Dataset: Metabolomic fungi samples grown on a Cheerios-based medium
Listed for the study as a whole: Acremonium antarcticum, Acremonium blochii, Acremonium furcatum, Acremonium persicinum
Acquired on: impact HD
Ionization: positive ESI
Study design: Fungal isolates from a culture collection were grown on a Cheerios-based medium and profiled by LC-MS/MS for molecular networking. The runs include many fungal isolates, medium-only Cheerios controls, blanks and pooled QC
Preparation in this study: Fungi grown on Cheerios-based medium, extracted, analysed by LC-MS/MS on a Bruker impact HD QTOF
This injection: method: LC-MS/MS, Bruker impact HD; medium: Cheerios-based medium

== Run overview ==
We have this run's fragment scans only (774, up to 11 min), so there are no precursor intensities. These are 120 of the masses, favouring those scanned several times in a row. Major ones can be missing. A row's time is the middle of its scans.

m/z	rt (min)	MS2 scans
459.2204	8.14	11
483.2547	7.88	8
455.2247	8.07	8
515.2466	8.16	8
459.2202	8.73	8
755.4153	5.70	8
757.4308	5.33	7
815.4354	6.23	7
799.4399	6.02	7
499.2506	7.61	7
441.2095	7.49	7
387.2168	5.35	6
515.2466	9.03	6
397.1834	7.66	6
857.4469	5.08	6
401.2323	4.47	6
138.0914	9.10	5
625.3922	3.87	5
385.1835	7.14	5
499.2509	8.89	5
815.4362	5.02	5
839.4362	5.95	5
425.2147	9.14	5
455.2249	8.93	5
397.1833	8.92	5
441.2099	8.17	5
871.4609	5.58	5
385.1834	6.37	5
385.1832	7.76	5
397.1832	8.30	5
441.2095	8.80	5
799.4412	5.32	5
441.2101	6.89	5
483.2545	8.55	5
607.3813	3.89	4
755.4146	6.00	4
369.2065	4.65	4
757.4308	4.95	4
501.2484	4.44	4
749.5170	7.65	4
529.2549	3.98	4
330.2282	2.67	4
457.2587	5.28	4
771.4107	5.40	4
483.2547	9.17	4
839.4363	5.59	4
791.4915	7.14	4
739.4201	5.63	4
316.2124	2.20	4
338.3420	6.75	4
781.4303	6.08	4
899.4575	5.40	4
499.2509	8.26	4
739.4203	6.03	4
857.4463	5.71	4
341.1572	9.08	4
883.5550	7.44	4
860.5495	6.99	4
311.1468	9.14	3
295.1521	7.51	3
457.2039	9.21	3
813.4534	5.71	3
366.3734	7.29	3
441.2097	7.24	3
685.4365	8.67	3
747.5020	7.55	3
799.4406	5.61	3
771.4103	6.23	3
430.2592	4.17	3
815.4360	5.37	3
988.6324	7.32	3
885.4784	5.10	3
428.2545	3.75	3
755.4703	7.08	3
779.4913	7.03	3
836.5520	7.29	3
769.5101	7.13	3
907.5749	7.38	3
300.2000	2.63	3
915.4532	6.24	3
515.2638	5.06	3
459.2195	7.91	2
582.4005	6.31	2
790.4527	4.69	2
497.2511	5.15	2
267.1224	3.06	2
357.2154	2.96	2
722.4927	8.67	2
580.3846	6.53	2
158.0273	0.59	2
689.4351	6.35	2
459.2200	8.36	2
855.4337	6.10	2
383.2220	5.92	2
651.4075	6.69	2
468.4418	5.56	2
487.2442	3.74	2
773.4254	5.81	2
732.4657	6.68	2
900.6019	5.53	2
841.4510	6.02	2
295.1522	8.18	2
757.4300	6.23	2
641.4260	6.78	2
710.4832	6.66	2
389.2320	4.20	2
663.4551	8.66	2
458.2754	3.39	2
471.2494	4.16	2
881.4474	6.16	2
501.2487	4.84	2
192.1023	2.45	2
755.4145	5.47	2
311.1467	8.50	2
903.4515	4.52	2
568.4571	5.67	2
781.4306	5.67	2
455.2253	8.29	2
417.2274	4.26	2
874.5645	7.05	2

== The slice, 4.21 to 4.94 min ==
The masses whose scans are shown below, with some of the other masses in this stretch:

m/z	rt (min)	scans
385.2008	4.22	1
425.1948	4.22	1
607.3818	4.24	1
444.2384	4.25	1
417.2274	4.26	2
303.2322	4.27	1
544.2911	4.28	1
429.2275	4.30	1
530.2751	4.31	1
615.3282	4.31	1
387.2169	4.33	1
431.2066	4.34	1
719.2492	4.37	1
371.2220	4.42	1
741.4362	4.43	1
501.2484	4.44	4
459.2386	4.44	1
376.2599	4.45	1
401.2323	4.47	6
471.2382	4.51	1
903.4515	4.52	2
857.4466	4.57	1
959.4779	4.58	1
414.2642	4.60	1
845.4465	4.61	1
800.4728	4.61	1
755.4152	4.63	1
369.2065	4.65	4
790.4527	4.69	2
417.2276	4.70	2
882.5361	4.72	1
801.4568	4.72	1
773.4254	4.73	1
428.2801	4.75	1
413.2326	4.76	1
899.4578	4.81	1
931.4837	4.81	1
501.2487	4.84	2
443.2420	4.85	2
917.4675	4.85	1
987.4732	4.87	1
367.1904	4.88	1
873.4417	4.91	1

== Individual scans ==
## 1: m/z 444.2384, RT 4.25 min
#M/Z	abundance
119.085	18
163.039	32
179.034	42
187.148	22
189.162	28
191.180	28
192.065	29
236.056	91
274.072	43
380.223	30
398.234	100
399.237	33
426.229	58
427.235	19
C25H34NO6+; most likely C25H33NO6 as [M+H]+. No structure assigned. (p = 0.94). Class: Isoindoles and derivatives.
Peaks:
- 119.085 = C9H11+
- 163.039 = C9H7O3+
- 179.034 = C9H7O4+
- 187.148 = C14H19+
- 189.162 = C14H21+
- 191.180 = C14H23+
- 192.065 = C10H10NO3+
- 236.056 = C11H10NO5+
- 274.072 = C14H12NO5+ loss of C11H22O
- 380.223 = C24H30NO3+ loss of CH2O2 + H2O
- 398.234 = C24H32NO4+ loss of CH2O2
- 426.229 = C25H32NO5+ loss of H2O
Candidates for C25H33NO6 [M+H]+, with the chance of each:
- Stachybotrin H, CC1CCC2C(C)(C)C(O)CCC2(C)C12Cc1c(O)cc3c(c1O2)CN(CC(=O)O)C3=O: 6%
- CC(C)=CCCC(C)=CCCC1(C)Oc2c(c(O)cc3c2CN(CC(=O)O)C3=O)CC1O: 4%
- something else: 90%

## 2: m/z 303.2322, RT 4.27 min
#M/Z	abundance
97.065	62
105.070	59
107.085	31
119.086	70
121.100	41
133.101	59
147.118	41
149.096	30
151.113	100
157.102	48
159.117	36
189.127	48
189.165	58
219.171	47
The ion is C20H31O2+. (p = 1.00).
Peaks:
- 97.065 = C6H9O+
- 105.070 = C8H9+ loss of C12H22O2
- 107.085 = C8H11+ loss of C12H20O2
- 119.086 = C9H11+ loss of C11H20O2
- 121.100 = C9H13+ loss of C11H18O2
- 133.101 = C10H13+ loss of C10H18O2
- 149.096 = C10H13O+ loss of C10H18O
- 151.113 = C10H15O+ loss of C10H16O
- 159.117 = C12H15+ loss of C8H16O2
- 189.127 = C13H17O+ loss of C7H14O
- 189.165 = C14H21+ loss of C6H10O2

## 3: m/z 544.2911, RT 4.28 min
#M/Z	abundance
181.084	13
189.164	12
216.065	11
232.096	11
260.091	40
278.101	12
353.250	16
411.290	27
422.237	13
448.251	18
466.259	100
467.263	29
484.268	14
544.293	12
Ion formula probably C30H42NO8+. (p = 0.89).
Peaks:
- 181.084 = C10H13O3+
- 189.164 = C14H21+
- 216.065 = C12H10NO3+
- 232.096 = C13H14NO3+
- 260.091 = C14H14NO4+
- 278.101 = C14H16NO5+
- 411.290 = C27H39O3+ loss of C3H3NO5
- 466.259 = C28H36NO5+ loss of C2H6O3
- 484.268 = C28H38NO6+ loss of C2H4O2
- 544.293 = C30H42NO8+ (precursor)

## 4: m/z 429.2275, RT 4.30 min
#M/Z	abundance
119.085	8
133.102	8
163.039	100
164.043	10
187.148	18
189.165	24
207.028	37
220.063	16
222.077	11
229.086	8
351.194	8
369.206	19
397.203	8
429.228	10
C25H33O6+; most likely C25H32O6 as [M+H]+. No structure assigned. (p = 0.84).
Peaks:
- 119.085 = C9H11+
- 163.039 = C9H7O3+
- 187.148 = C14H19+
- 207.028 = C10H7O5+
- 229.086 = C14H13O3+
- 351.194 = C23H27O3+ loss of C2H6O3
- 369.206 = C23H29O4+ loss of C2H4O2
- 397.203 = C24H29O5+ loss of CH4O
- 429.228 = C25H33O6+ (precursor)
Candidates, with the chance of each:
- Stachybomycin D, CC(=O)OC1C(O)CC2(C)C(CCC(C)C23Cc2c(O)cc(CO)c(C=O)c2O3)C1(C)C as [M+H-H2O]+: 6%
- CC(=O)OC1C(O)CC2(C)C(CCC(C)C23Cc2c(cc4c(c2O)C(O)OC4)O3)C1(C)C as [M+H-H2O]+: 5%
- CC(=O)OC1C(O)CC2(C)C(CCC(C)C23Cc2ccc4c(c2O3)COC4=O)C1(C)C as [M+H]+ (in silico): 5%
- Myrothecisin B, CC(=O)OC1C(O)CC2(C)C(CCC(C)C23Cc2c(cc(CO)c(C=O)c2O)O3)C1(C)C as [M+H-H2O]+: 4%
- something else: 80%

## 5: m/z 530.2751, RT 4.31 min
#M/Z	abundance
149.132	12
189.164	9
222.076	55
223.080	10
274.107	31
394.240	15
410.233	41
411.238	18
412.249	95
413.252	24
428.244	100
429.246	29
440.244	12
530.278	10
Ion formula probably C29H40NO8+. (p = 0.83).
Peaks:
- 149.132 = C11H17+
- 189.164 = C14H21+
- 222.076 = C11H12NO4+
- 274.107 = C15H16NO4+
- 410.233 = C25H32NO4+ loss of C4H8O4
- 412.249 = C25H34NO4+ loss of C4H6O4
- 428.244 = C25H34NO5+ loss of C4H6O3
- 440.244 = C26H34NO5+ loss of C3H6O3
- 530.278 = C29H40NO8+ (precursor)

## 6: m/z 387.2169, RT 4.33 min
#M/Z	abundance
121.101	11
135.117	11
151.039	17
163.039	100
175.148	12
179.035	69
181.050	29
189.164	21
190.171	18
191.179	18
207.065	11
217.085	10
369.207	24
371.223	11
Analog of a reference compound (CC(=O)OC1CCC2(C)C(CCC(C)C23Cc2c(O)cc4c(c2O3)COC4=O)C1(C)C); mass difference -42.0106, -C2H2O. Formula C23H30O5, [M+H]+. The link is tentative.
Peaks:
- 121.101 = C9H13+
- 135.117 = C10H15+
- 151.039 = C8H7O3+
- 163.039 = C9H7O3+
- 175.148 = C13H19+
- 179.035 = C9H7O4+
- 181.050 = C9H9O4+
- 189.164 = C14H21+ loss of C9H10O5
- 191.179 = C14H23+ loss of C9H8O5
- 207.065 = C11H11O4+ loss of C12H20O
- 217.085 = C13H13O3+ loss of C10H18O2
- 369.207 = C23H29O4+ loss of H2O

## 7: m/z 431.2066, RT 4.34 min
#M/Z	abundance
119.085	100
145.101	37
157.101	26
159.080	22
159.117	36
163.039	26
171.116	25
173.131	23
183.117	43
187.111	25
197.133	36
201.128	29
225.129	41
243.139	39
Ion formula probably C24H31O7+. (p = 0.79).
Peaks:
- 119.085 = C9H11+
- 145.101 = C11H13+
- 157.101 = C12H13+
- 159.080 = C11H11O+
- 159.117 = C12H15+
- 163.039 = C9H7O3+
- 171.116 = C13H15+
- 173.131 = C13H17+
- 183.117 = C14H15+
- 187.111 = C13H15O+
- 197.133 = C15H17+
- 201.128 = C14H17O+
- 243.139 = C16H19O2+ loss of C8H12O5

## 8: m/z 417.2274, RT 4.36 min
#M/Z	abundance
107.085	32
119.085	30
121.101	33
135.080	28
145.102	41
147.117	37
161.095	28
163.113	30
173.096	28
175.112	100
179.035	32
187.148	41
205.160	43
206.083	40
C24H33O6+; most likely C24H32O6 as [M+H]+. No structure assigned. (p = 0.82).
Peaks:
- 107.085 = C8H11+
- 119.085 = C9H11+
- 121.101 = C9H13+
- 135.080 = C9H11O+
- 145.102 = C11H13+
- 147.117 = C11H15+
- 161.095 = C11H13O+
- 163.113 = C11H15O+
- 173.096 = C12H13O+
- 175.112 = C12H15O+
- 179.035 = C9H7O4+
- 187.148 = C14H19+
- 205.160 = C14H21O+

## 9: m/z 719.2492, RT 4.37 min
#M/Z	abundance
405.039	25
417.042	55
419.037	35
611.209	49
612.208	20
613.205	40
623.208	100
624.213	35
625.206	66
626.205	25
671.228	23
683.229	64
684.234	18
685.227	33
Mass differences fit 2 H2O to 683.229.

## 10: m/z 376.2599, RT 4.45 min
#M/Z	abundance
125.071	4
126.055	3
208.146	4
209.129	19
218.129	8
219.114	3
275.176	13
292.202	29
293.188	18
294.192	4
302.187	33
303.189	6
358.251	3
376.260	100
Likely CC(C)(C)C(=O)Nc1cc(NC(=O)C(C)(C)C)cc(NC(=O)C(C)(C)C)c1 (C21H33N3O3, [M+H]+). (p = 0.71).
Peaks:
- 125.071 = C6H9N2O+
- 126.055 = C6H8NO2+
- 209.129 = C11H17N2O2+ loss of C10H17NO
- 218.129 = C12H16N3O+ loss of C9H18O2
- 275.176 = C16H23N2O2+ (*c1cc(NC(=O)C(C)(C)C)cc(NC(=O)C(C)(C)C)c1)
- 292.202 = C16H26N3O2+ (*Nc1cc(NC(=O)C(C)(C)C)cc(NC(=O)C(C)(C)C)c1)
- 302.187 = C17H24N3O2+ loss of C4H10O
- 376.260 = C21H34N3O3+ (precursor)
Candidates for C21H33N3O3 [M+H]+, with the chance of each:
- CC(C)(C)C(=O)Nc1cc(NC(=O)C(C)(C)C)cc(NC(=O)C(C)(C)C)c1: 71%
- something else: 29%

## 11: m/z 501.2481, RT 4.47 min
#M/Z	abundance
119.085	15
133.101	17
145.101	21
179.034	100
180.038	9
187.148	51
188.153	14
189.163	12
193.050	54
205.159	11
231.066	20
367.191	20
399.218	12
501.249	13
C28H37O8+; most likely C28H36O8 as [M+H]+. No structure assigned. (p = 0.78).
Peaks:
- 119.085 = C9H11+
- 133.101 = C10H13+
- 145.101 = C11H13+
- 179.034 = C9H7O4+
- 187.148 = C14H19+
- 189.163 = C14H21+
- 193.050 = C10H9O4+
- 205.159 = C14H21O+
- 231.066 = C13H11O4+
- 367.191 = C23H27O4+ loss of C5H10O4
- 399.218 = C24H31O5+ loss of C4H6O3
- 501.249 = C28H37O8+ (precursor)

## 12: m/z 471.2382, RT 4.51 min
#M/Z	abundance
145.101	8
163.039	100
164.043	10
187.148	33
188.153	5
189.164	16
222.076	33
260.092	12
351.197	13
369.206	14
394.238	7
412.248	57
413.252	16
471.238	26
Ion formula probably C27H35O7+. A better scan would help confirm this. (p = 0.90).
Peaks:
- 145.101 = C11H13+
- 163.039 = C9H7O3+
- 187.148 = C14H19+
- 189.164 = C14H21+
- 351.197 = C23H27O3+ loss of C4H8O4
- 369.206 = C23H29O4+ loss of C4H6O3
- 471.238 = C27H35O7+ (precursor)
Candidates, with the chance of each:
- Stachybonoid D, CC(=O)OC1CC2(C)C(CCC(C)C23Cc2c(O)cc(CO)c(C=O)c2O3)C(C)(C)C1OC(C)=O as [M+H-H2O]+: 7%
- CC(=O)OC1CC2(C)C(CCC(C)C23Cc2ccc4c(c2O3)COC4=O)C(C)(C)C1OC(C)=O as [M+H]+ (in silico): 5%
- something else: 88%

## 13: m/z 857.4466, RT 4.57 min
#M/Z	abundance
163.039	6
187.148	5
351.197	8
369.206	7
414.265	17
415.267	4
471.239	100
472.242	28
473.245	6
Ion formula probably C50H65O12+. (p = 0.58).
Peaks:
- 163.039 = C9H7O3+
- 187.148 = C14H19+
- 351.197 = C23H27O3+
- 369.206 = C23H29O4+
Candidates, with the chance of each:
- Bistachybotrysin Y, CC(=O)OC1C(O)CC2(C)C(CCC(C)C23Cc2c(O)cc4c(c2O3)C2OCc3cc(O)c5c(c3C(O2)C4O)OC2(C5)C(C)CCC3C(C)(C)C(OC(C)=O)C(O)CC32C)C1(C)C as [M+H-H2O]+: 17%
- CC(=O)OC1C=CC2(C)C(CCC(C)C23Cc2c(O)cc4c(c2O3)C2OC(OC4)c3c(cc(O)c4c3OC3(C4)C(C)CCC4C(C)(C)C(OC(C)=O)C(O)CC43C)C2O)C1(C)C as [M+H]+ (in silico): 3%
- something else: 80%

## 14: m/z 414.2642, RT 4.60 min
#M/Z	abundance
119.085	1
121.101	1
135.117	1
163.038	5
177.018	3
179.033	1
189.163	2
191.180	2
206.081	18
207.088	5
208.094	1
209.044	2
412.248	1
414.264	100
C25H36NO4+; most likely C25H35NO4 as [M+H]+. No structure assigned. (p = 0.96).
Peaks:
- 119.085 = C9H11+
- 121.101 = C9H13+
- 135.117 = C10H15+
- 163.038 = C9H7O3+
- 177.018 = C9H5O4+
- 179.033 = C9H7O4+
- 189.163 = C14H21+
- 191.180 = C14H23+
- 206.081 = C11H12NO3+
- 414.264 = C25H36NO4+ (precursor)

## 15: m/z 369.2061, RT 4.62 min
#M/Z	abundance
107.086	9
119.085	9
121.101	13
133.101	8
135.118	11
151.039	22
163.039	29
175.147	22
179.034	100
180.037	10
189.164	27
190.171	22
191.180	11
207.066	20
[M+H-H2O]+ of C23H30O5; probably Stachybotrane A, CC1CCC2C(C)(C)C(O)CCC2(C)C12Cc1c(O)cc3c(c1O2)COC3=O or a near isomer. (p = 0.75).
Peaks:
- 107.086 = C8H11+
- 119.085 = C9H11+
- 121.101 = C9H13+
- 133.101 = C10H13+
- 135.118 = C10H15+
- 151.039 = C8H7O3+
- 163.039 = C9H7O3+
- 175.147 = C13H19+ loss of C10H10O4
- 179.034 = C9H7O4+ loss of C14H22
- 189.164 = C14H21+ loss of C9H8O4
- 191.180 = C14H23+ loss of C9H6O4
- 207.066 = C11H11O4+ loss of C12H18
Candidates for C23H30O5 [M+H-H2O]+, with the chance of each:
- Stachybotrane A, CC1CCC2C(C)(C)C(O)CCC2(C)C12Cc1c(O)cc3c(c1O2)COC3=O: 37%
- Stachartin B, CC1CCC2C(C)(C)C(O)CCC2(C)C12Cc1c(O)cc3c(c1O2)C(=O)OC3: 7%
- Stachybotrydial, CC1CCC2C(C)(C)C(O)CCC2(C)C12Cc1c(O)cc(C=O)c(C=O)c1O2: 6%
- something else: 50%

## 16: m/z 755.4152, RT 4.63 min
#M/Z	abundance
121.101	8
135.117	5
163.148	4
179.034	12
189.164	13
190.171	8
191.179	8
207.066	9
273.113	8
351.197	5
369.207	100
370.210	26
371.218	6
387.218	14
Candidate ion formulas, none certain: C46H59O9+ 0.13. Fragments with one fitting formula: 135.117 C10H15+, 121.101 C9H13+.

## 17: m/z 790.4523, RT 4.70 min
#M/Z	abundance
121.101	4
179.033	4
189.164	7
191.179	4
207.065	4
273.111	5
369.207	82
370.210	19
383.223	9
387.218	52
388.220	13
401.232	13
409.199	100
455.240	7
Comes out with scan 15, and the two masses fit one molecule, C23H30O5, as [M+H-H2O]+ there and [2M+NH4]+ here. So this ion is probably C46H64NO10+.
Peaks:
- 179.033 = C9H7O4+
- 189.164 = C14H21+
- 191.179 = C14H23+
- 207.065 = C11H11O4+
- 273.111 = C16H17O4+
- 369.207 = C23H29O4+
- 383.223 = C24H31O4+
- 387.218 = C23H31O5+
- 401.232 = C24H33O5+
- 409.199 = C25H29O5+
- 455.240 = C27H35O6+

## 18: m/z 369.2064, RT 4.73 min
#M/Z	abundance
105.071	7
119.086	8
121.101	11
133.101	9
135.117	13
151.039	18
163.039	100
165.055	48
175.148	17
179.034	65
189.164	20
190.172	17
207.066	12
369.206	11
The ion is C23H29O4+. (p = 1.00).
Peaks:
- 105.071 = C8H9+
- 119.086 = C9H11+
- 121.101 = C9H13+
- 133.101 = C10H13+
- 135.117 = C10H15+
- 151.039 = C8H7O3+
- 163.039 = C9H7O3+
- 165.055 = C9H9O3+
- 175.148 = C13H19+ loss of C10H10O4
- 179.034 = C9H7O4+ loss of C14H22
- 189.164 = C14H21+ loss of C9H8O4
- 207.066 = C11H11O4+ loss of C12H18
- 369.206 = C23H29O4+ (precursor)

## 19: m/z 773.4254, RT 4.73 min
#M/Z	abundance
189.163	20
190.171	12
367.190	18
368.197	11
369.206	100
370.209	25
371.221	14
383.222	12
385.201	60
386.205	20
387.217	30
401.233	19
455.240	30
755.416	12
Comes out with scan 15, and together they fit one molecule, C23H30O5, as [M+H-H2O]+ there and [2M+H]+ here. The ion is then C46H61O10+.
Peaks:
- 189.163 = C14H21+
- 367.190 = C23H27O4+
- 369.206 = C23H29O4+
- 371.221 = C23H31O4+
- 383.222 = C24H31O4+
- 385.201 = C23H29O5+
- 387.217 = C23H31O5+
- 401.233 = C24H33O5+
- 455.240 = C27H35O6+
- 755.416 = C46H59O9+ loss of H2O

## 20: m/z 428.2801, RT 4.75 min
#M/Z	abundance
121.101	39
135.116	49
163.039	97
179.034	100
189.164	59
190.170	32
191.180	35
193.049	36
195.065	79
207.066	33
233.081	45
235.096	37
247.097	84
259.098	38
Ion formula probably C26H38NO4+. (p = 0.58).
Peaks:
- 121.101 = C9H13+
- 135.116 = C10H15+
- 163.039 = C9H7O3+
- 179.034 = C9H7O4+
- 189.164 = C14H21+
- 191.180 = C14H23+
- 193.049 = C10H9O4+
- 195.065 = C10H11O4+
- 207.066 = C11H11O4+
- 233.081 = C13H13O4+ loss of C13H25N
- 235.096 = C13H15O4+ loss of C13H23N
- 247.097 = C14H15O4+ loss of C12H23N
- 259.098 = C15H15O4+ loss of C11H23N

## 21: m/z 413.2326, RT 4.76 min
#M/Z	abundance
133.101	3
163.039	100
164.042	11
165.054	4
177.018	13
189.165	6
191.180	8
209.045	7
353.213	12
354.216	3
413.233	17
[M+H-H2O]+ of C25H34O6; a weak lead is Stachybotrysin B, CC(=O)OC1CCC2(C)C(CCC(C)C23Cc2c(O)cc(CO)c(C=O)c2O3)C1(C)C or something close to it. (p = 0.60).
Peaks:
- 163.039 = C9H7O3+
- 165.054 = C9H9O3+
- 177.018 = C9H5O4+
- 189.165 = C14H21+
- 191.180 = C14H23+
- 209.045 = C10H9O5+
- 353.213 = C23H29O3+ loss of C2H4O2
- 413.233 = C25H33O5+ (precursor)
Candidates for C25H34O6 [M+H-H2O]+, with the chance of each:
- Stachybotrysin B, CC(=O)OC1CCC2(C)C(CCC(C)C23Cc2c(O)cc(CO)c(C=O)c2O3)C1(C)C: 6%
- Myrothecisin C, CC(=O)OC1CC=C2C(CCC(C)C2(C)Cc2c(O)cc(CO)c(C=O)c2O)C1(C)C: 5%
- something else: 89%

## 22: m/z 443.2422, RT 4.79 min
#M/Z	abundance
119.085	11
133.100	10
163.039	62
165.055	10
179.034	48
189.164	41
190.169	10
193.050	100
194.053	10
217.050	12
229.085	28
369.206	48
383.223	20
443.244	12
The ion is C26H35O6+. (p = 0.99).
Peaks:
- 119.085 = C9H11+
- 133.100 = C10H13+
- 163.039 = C9H7O3+
- 165.055 = C9H9O3+
- 179.034 = C9H7O4+
- 189.164 = C14H21+
- 193.050 = C10H9O4+
- 217.050 = C12H9O4+
- 229.085 = C14H13O3+
- 369.206 = C23H29O4+ loss of C3H6O2
- 383.223 = C24H31O4+ loss of C2H4O2
- 443.244 = C26H35O6+ (precursor)

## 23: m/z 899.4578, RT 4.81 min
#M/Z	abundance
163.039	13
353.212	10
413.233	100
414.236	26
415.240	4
Ion formula probably C52H67O13+. This ion alone may not settle the call. (p = 0.85).
Peaks:
- 163.039 = C9H7O3+
- 353.212 = C23H29O3+
- 413.233 = C25H33O5+

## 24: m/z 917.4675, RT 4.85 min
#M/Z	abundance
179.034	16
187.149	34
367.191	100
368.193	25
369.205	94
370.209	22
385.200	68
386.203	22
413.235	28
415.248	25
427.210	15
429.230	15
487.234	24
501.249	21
The ion is C52H69O14+. (p = 0.95).
Peaks:
- 179.034 = C9H7O4+
- 187.149 = C14H19+
- 367.191 = C23H27O4+
- 369.205 = C23H29O4+
- 385.200 = C23H29O5+
- 415.248 = C25H35O5+
- 427.210 = C25H31O6+

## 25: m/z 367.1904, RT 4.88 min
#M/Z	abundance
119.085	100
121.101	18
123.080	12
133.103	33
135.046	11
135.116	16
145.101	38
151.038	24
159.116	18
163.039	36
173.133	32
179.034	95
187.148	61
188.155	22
Ion formula probably C23H27O4+. (p = 0.60).
Peaks:
- 119.085 = C9H11+
- 121.101 = C9H13+
- 123.080 = C8H11O+
- 135.116 = C10H15+
- 145.101 = C11H13+
- 151.038 = C8H7O3+
- 159.116 = C12H15+
- 163.039 = C9H7O3+
- 173.133 = C13H17+ loss of C10H10O4
- 179.034 = C9H7O4+ loss of C14H20
- 187.148 = C14H19+ loss of C9H8O4
Candidates for C23H26O4 [M+H]+, with the chance of each:
- CC1=CCC2C(C)(C)C(=O)CC2(C)C1COc1ccc2ccc(=O)oc2c1: 20%
- CC1=CCC2C(CCC(=O)C2(C)C)C1COc1ccc2ccc(=O)oc2c1: 6%
- C=C1CCC2C(C)C(=O)CCC2(C)C1COc1ccc2ccc(=O)oc2c1: 5%
- something else: 69%

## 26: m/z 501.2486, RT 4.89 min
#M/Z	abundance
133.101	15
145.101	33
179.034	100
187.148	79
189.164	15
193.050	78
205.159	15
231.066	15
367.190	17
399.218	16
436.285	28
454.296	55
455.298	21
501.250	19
C28H37O8+; most likely C28H36O8 as [M+H]+. No structure assigned. (p = 0.76).
Peaks:
- 133.101 = C10H13+
- 145.101 = C11H13+
- 179.034 = C9H7O4+
- 187.148 = C14H19+
- 189.164 = C14H21+
- 193.050 = C10H9O4+
- 205.159 = C14H21O+
- 231.066 = C13H11O4+
- 367.190 = C23H27O4+ loss of C5H10O4
- 399.218 = C24H31O5+ loss of C4H6O3
- 501.250 = C28H37O8+ (precursor)

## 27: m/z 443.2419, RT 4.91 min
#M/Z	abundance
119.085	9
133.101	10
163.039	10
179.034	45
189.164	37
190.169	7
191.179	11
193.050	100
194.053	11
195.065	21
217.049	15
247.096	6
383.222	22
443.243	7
The ion is C26H35O6+. (p = 0.99).
Peaks:
- 119.085 = C9H11+
- 133.101 = C10H13+
- 163.039 = C9H7O3+
- 179.034 = C9H7O4+
- 189.164 = C14H21+
- 191.179 = C14H23+
- 193.050 = C10H9O4+
- 195.065 = C10H11O4+
- 217.049 = C12H9O4+
- 247.096 = C14H15O4+ loss of C12H20O2
- 383.222 = C24H31O4+ loss of C2H4O2
- 443.243 = C26H35O6+ (precursor)

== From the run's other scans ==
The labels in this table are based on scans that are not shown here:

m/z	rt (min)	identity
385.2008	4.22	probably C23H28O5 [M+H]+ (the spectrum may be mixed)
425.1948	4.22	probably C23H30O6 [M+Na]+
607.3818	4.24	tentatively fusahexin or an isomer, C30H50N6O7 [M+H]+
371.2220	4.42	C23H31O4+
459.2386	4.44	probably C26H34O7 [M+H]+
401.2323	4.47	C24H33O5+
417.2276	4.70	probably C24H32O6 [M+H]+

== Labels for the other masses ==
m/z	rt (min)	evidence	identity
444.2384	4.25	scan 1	probably C25H33NO6 [M+H]+
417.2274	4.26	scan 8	probably C24H32O6 [M+H]+
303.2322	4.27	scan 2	C20H31O2+
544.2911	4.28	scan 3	tentatively C30H42NO8+
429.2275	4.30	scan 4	probably C25H32O6 [M+H]+
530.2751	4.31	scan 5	tentatively C29H40NO8+
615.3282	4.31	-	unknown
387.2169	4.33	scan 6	probably C23H30O5 [M+H]+
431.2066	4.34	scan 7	tentatively C24H31O7+
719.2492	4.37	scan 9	unknown
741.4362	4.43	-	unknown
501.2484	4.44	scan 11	probably C28H36O8 [M+H]+
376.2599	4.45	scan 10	likely CC(C)(C)C(=O)Nc1cc(NC(=O)C(C)(C)C)cc(NC(=O)C(C)(C)C)c1, C21H33N3O3 [M+H]+, usually a lab contaminant
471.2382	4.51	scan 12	tentatively C27H35O7+
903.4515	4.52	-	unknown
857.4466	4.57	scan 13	tentatively C50H65O12+
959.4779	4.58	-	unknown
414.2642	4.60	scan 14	probably C25H35NO4 [M+H]+
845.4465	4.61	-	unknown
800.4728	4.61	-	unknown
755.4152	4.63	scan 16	unknown
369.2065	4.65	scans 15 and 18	likely Stachybotrane A or an isomer, C23H30O5 [M+H-H2O]+
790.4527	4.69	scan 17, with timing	probably [2M+NH4]+ of the molecule that gives 369.2065 (likely Stachybotrane A or an isomer)
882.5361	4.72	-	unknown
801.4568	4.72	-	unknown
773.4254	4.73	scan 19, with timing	probably [2M+H]+ of the molecule that gives 369.2065 (likely Stachybotrane A or an isomer)
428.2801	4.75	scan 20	tentatively C26H38NO4+
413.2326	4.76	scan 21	tentatively Stachybotrysin B or an isomer, C25H34O6 [M+H-H2O]+
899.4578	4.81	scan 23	tentatively C52H67O13+
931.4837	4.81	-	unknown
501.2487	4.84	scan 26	probably C28H36O8 [M+H]+
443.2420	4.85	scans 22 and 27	C26H35O6+
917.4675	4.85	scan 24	C52H69O14+
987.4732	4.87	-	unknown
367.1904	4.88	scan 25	tentatively C23H27O4+
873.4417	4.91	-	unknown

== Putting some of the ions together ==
- At 4.65 min, 3 masses probably come from one molecule, likely Stachybotrane A or an isomer (C23H30O5): 369.2065 [M+H-H2O]+, 773.4254 [2M+H]+ and 790.4527 [2M+NH4]+.